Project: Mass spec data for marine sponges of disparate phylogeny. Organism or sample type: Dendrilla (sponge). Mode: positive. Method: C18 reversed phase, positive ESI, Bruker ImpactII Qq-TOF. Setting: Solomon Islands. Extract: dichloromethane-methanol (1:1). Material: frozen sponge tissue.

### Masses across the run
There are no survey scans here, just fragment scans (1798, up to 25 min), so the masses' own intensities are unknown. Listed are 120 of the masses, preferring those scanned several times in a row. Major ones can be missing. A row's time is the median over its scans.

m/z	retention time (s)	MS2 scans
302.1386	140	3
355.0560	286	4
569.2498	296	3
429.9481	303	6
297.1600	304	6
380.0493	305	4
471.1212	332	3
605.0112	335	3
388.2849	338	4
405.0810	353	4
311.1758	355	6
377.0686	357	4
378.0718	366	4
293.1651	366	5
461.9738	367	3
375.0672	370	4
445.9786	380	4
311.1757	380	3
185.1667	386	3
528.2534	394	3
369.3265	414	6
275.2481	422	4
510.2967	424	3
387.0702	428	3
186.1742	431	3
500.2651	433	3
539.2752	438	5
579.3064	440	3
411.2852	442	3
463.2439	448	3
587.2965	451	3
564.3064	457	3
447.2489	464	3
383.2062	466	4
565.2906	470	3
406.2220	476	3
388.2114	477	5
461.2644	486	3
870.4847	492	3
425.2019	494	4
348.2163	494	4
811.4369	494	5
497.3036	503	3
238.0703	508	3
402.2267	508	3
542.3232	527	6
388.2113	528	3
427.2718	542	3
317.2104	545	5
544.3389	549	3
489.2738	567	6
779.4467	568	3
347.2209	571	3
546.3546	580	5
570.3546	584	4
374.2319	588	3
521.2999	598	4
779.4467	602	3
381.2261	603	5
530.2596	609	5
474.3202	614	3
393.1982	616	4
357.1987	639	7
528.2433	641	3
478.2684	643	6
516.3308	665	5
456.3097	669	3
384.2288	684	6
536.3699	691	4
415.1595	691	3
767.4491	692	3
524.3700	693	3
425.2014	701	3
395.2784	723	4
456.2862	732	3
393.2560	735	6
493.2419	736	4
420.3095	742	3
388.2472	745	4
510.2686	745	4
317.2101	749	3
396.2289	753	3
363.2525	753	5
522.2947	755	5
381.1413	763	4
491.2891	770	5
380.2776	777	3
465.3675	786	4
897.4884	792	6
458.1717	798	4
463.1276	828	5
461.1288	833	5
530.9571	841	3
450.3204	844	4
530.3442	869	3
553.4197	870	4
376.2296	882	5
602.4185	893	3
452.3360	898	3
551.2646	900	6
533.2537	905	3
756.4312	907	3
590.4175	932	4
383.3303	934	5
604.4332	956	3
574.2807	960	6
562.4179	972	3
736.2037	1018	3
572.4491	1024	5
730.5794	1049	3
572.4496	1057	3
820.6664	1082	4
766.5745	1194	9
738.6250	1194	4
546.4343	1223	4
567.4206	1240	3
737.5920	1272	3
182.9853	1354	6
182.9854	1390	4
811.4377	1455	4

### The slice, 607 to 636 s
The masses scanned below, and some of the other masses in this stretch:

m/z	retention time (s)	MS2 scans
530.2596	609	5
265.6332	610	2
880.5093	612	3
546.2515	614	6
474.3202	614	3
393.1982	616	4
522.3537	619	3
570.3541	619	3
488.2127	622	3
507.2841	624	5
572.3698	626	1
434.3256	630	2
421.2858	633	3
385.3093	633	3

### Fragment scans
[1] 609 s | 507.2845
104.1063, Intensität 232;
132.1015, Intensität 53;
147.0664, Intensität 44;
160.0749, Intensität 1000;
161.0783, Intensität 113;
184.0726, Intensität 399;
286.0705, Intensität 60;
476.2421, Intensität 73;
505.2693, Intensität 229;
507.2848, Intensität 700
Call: Low-mass fragments fit 132.1015 C6H14NO2+, 104.1063 C5H14NO+. Commonly read as 104.1063 (choline), though other structures fit. Formula: undetermined. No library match.

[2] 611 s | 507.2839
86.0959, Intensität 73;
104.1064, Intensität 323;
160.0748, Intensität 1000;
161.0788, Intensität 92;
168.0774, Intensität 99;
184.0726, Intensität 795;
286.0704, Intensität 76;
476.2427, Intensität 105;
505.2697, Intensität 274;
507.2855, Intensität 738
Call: Mass differences fit CH5N to 476.2427. Low-mass fragments fit 104.1064 C5H14NO+, 86.0959 C5H12N+. Commonly read as 104.1064 (choline), though other structures fit. Formula: undetermined. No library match.

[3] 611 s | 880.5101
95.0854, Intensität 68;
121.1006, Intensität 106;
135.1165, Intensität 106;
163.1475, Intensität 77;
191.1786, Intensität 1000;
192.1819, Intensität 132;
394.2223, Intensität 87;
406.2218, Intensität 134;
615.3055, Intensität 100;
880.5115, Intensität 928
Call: Low-mass fragments fit 163.1475 C12H19+, 135.1165 C10H15+, 121.1006 C9H13+, 95.0854 C7H11+. Formula: undetermined. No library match.

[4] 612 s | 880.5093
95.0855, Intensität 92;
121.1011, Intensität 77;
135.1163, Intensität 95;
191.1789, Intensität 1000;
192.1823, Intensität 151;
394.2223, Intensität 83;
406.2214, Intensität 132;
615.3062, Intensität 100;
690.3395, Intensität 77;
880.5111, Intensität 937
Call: Low-mass fragments fit 135.1163 C10H15+, 121.1011 C9H13+, 95.0855 C7H11+. Formula: undetermined. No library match.

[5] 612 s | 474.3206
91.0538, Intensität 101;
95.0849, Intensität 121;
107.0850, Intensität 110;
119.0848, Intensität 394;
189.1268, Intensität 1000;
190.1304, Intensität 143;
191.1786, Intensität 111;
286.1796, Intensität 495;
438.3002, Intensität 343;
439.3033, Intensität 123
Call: Fragments: 286.1796 C18H24NO2+, 189.1268 C13H17O+, 119.0848 C9H11+. Ion formula C28H44NO5+; adduct and structure open.

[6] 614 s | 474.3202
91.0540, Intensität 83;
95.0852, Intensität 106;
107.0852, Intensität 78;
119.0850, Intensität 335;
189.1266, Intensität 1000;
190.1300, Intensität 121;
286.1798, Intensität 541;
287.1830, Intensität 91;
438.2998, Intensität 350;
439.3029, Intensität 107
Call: Fragments: 286.1798 C18H24NO2+, 189.1266 C13H17O+. Ion formula C28H44NO5+; adduct and structure open.

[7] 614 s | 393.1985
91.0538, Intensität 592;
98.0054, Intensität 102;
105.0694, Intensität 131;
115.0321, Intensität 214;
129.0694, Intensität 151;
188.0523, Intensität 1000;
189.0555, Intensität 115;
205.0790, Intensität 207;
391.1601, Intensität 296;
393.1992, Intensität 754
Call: Assigned product ions: 205.0790 C11H13N2S+, 188.0523 C11H10NS+, 115.0321 C4H7N2S+, 91.0538 C7H7+. Ion formula probably C24H29N2OS+.

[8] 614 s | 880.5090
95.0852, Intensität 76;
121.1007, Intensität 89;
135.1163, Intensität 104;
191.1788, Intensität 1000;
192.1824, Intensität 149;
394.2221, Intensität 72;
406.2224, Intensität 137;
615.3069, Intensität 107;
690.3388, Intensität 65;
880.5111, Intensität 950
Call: Low-mass fragments fit 135.1163 C10H15+, 121.1007 C9H13+, 95.0852 C7H11+. Formula: undetermined. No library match.

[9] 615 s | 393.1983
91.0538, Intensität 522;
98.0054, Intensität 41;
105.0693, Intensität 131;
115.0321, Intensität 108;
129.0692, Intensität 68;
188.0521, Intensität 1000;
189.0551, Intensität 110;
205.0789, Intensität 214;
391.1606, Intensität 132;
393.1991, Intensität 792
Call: Assigned product ions: 188.0521 C11H10NS+, 91.0538 C7H7+. Ion formula probably C24H29N2OS+.

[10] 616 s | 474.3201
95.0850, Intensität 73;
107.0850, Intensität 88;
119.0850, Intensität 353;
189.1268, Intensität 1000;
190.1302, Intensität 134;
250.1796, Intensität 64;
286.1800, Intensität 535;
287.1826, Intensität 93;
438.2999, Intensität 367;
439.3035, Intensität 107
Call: Fragments: 438.2999 C28H40NO3+, 286.1800 C18H24NO2+, 189.1268 C13H17O+. Ion formula C28H44NO5+; adduct and structure open.

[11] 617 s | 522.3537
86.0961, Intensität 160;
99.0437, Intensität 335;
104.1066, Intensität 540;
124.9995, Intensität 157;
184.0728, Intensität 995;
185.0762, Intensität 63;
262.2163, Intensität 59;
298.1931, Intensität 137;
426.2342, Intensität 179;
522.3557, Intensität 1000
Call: Fragments: 262.2163 C17H28NO+, 184.0728 C5H15NO4P+, 124.9995 C2H6O4P+, 104.1066 C5H14NO+, 99.0437 C5H7O2+, 86.0961 C5H12N+. lysophosphatidylcholine; LPC 18:1; C26H52NO7P; [M+H]+.

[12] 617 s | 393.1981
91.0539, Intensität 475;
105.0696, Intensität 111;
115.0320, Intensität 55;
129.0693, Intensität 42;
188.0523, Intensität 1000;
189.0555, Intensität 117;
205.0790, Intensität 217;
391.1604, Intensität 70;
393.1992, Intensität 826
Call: Fragment formulas: 188.0523 C11H10NS+, 91.0539 C7H7+. Ion formula probably C24H29N2OS+.

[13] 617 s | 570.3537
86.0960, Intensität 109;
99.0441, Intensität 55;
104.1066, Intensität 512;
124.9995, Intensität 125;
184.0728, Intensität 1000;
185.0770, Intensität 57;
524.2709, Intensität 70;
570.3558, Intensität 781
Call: Peaks explained: 184.0728 C5H15NO4P+, 124.9995 C2H6O4P+, 104.1066 C5H14NO+. [M+H]+ of LPC 22:5, C30H52NO7P (rule-based lipid annotation).

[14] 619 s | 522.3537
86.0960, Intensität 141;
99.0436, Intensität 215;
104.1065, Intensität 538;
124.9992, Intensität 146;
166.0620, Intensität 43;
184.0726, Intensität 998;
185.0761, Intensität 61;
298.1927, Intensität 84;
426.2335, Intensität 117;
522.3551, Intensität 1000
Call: [M+H]+ of LPC 18:1, C26H52NO7P (rule-based lipid annotation). Double-bond position and branching are not determined.

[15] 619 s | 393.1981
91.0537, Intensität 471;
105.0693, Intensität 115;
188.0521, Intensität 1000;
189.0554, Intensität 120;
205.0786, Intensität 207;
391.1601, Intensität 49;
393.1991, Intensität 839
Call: Ion formula probably C24H29N2OS+.

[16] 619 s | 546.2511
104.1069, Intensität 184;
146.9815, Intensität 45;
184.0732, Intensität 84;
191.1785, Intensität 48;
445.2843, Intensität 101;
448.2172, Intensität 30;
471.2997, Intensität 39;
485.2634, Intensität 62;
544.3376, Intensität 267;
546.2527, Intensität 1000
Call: Low-mass fragments fit 104.1069 C5H14NO+. Commonly read as 104.1069 (choline), though other structures fit. Formula: undetermined. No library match.

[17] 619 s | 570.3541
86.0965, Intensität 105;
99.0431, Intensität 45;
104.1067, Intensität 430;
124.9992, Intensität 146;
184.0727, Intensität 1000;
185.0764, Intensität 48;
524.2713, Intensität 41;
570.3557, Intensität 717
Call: Fragment formulas: 184.0727 C5H15NO4P+, 124.9992 C2H6O4P+, 104.1067 C5H14NO+. Level 3: LPC 22:5 | C30H52NO7P | [M+H]+.

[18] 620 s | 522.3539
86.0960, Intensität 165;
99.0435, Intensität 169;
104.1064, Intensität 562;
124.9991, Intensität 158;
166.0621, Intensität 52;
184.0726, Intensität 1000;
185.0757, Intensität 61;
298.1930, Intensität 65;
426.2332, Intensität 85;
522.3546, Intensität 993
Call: Fragments: 184.0726 C5H15NO4P+, 104.1064 C5H14NO+, 99.0435 C5H7O2+. [M+H]+ of LPC 18:1, C26H52NO7P (rule-based lipid annotation).

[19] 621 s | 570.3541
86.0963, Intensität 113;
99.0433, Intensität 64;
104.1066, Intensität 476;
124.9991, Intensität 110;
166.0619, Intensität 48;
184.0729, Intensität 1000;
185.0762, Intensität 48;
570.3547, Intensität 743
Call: Fragments: 184.0729 C5H15NO4P+, 124.9991 C2H6O4P+, 104.1066 C5H14NO+, 86.0963 C5H12N+. Level 3: LPC 22:5 | C30H52NO7P | [M+H]+.

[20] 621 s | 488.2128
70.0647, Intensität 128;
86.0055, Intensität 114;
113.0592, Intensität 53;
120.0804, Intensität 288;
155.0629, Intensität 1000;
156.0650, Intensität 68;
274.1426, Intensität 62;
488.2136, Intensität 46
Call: Likely formula C26H34ClN3O2S ([M+H]+, ion C26H35ClN3O2S+). Class: Carboxylic acids and derivatives.

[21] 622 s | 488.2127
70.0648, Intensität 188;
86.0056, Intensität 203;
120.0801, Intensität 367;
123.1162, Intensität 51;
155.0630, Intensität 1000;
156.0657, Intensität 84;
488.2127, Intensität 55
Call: Fragments: 155.0630 C7H11N2S+, 120.0801 C8H10N+. Likely formula C26H34ClN3O2S ([M+H]+, ion C26H35ClN3O2S+).

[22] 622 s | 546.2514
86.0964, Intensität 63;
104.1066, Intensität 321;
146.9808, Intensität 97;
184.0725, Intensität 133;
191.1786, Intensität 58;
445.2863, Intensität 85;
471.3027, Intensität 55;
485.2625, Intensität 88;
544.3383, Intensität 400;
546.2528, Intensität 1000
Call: Low-mass fragments fit 104.1066 C5H14NO+, 86.0964 C5H12N+. Commonly read as 104.1066 (choline), though other structures fit. Formula: undetermined. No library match.

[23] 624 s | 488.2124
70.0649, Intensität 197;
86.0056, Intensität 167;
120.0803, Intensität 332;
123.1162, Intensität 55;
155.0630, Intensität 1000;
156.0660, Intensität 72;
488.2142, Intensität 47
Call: Assigned product ions: 155.0630 C7H11N2S+, 86.0056 C3H4NS+, 70.0649 C4H8N+. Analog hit: a known compound | C#CCCCC(=CCl)CCC(C)C(=O)N=C(C(=O)N1CCCC1c1nccs1)C(C)C | [M+H]+ | delta +26.0157 | +C2H2. That gives C26H34ClN3O2S ([M+H]+). The link is tentative.

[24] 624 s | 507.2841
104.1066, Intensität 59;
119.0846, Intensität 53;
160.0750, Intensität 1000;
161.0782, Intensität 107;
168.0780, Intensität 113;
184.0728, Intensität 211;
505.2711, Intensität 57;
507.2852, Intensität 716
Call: Peaks explained: 160.0750 C10H10NO+, 119.0846 C9H11+, 104.1066 C5H14NO+. Ion formula probably C30H39N2O5+.

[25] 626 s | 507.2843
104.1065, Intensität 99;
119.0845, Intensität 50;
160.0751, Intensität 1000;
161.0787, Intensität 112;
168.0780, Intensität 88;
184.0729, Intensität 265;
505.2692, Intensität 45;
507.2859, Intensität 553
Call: Tentative formulas, best first: C30H39N2O5+ 0.62. Top candidate: [M+H]+ of C30H38N2O5. Under C30H39N2O5+: fragments: 160.0751 C10H10NO+, 119.0845 C9H11+, 104.1065 C5H14NO+. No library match.

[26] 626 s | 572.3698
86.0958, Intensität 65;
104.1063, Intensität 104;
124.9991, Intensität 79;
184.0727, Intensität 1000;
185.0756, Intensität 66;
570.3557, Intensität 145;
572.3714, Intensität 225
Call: Peaks explained: 184.0727 C5H15NO4P+, 124.9991 C2H6O4P+, 104.1063 C5H14NO+, 86.0958 C5H12N+. Level 3: LPC 22:4 | C30H54NO7P | [M+H]+.

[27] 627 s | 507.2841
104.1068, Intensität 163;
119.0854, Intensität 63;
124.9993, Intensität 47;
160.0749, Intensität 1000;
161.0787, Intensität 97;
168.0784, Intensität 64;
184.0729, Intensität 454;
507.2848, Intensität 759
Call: Low-mass fragments fit 119.0854 C9H11+, 104.1068 C5H14NO+. Commonly read as 104.1068 (choline), though other structures fit. Formula: undetermined. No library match.

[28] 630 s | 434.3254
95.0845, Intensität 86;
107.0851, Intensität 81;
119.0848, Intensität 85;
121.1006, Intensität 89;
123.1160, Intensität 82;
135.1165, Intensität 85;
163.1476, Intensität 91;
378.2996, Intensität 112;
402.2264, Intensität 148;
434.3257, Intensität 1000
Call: Peaks explained: 378.2996 C23H40NO3+, 163.1476 C12H19+, 121.1006 C9H13+. Ion formula probably C26H44NO4+.

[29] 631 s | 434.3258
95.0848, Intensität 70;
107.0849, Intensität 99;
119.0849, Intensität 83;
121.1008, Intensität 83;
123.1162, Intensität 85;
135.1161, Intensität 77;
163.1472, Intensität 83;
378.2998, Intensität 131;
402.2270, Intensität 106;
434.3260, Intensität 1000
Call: Fragment formulas: 378.2998 C23H40NO3+, 163.1472 C12H19+, 123.1162 C9H15+, 121.1008 C9H13+, 119.0849 C9H11+, 107.0849 C8H11+. Ion formula probably C26H44NO4+.

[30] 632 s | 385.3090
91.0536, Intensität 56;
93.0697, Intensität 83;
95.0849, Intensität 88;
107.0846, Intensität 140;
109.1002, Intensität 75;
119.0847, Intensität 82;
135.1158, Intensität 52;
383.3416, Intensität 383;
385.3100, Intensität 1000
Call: Peaks explained: 119.0847 C9H11+, 107.0846 C8H11+, 95.0849 C7H11+, 93.0697 C7H9+. Ion formula probably C26H41O2+.

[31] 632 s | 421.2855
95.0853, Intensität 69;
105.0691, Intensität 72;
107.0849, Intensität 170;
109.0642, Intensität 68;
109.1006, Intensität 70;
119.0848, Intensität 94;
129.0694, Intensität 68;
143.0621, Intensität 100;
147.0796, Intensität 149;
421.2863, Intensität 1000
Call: Low-mass fragments fit 119.0848 C9H11+, 109.1006 C8H13+, 107.0849 C8H11+, 105.0691 C8H9+, 95.0853 C7H11+. Tentative formulas, best first: C25H42O3P+ 0.39. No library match.

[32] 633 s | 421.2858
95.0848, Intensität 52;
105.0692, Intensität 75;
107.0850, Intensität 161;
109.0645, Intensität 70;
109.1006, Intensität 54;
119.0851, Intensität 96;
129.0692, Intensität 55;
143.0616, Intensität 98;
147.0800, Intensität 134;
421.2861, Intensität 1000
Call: Low-mass fragments fit 129.0692 C10H9+, 119.0851 C9H11+, 109.0645 C7H9O+, 107.0850 C8H11+, 105.0692 C8H9+. Tentative formulas, best first: C25H42O3P+ 0.37. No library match.

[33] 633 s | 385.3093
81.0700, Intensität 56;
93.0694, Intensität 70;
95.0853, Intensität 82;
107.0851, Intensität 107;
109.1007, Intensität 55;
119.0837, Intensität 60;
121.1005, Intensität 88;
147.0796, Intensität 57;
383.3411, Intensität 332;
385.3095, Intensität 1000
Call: Fragment formulas: 121.1005 C9H13+, 107.0851 C8H11+, 95.0853 C7H11+, 93.0694 C7H9+. Ion formula probably C26H41O2+.

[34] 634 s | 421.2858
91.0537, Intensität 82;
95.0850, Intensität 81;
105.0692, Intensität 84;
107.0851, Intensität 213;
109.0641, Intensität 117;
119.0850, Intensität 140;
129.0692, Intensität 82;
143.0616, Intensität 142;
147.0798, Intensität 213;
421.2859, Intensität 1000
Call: Low-mass fragments fit 129.0692 C10H9+, 119.0850 C9H11+, 107.0851 C8H11+, 105.0692 C8H9+, 91.0537 C7H7+. Commonly read as 91.0537 (benzyl or tropylium), though other structures fit. Tentative formulas, best first: C25H42O3P+ 0.35. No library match.

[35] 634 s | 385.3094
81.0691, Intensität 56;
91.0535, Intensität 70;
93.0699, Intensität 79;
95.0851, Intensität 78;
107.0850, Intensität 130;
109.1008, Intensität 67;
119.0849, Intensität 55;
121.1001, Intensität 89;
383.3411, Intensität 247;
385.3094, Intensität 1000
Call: Peaks explained: 121.1001 C9H13+, 107.0850 C8H11+, 93.0699 C7H9+. Ion formula probably C26H41O2+.

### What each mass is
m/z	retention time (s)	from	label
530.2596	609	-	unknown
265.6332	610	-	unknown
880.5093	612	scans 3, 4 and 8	unknown
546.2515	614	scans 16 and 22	unknown
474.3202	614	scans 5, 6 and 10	C28H44NO5+
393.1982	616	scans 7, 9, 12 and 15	tentatively C24H29N2OS+
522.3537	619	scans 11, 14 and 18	LPC 18:1, C26H52NO7P [M+H]+
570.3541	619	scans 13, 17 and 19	LPC 22:5, C30H52NO7P [M+H]+
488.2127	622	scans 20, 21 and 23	probably C26H34ClN3O2S [M+H]+
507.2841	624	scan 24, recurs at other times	tentatively C30H39N2O5+ (perhaps background, or a peak's tail)
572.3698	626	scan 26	LPC 22:4, C30H54NO7P [M+H]+
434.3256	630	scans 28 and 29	tentatively C26H44NO4+
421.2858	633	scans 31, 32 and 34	unknown
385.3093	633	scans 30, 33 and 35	tentatively C26H41O2+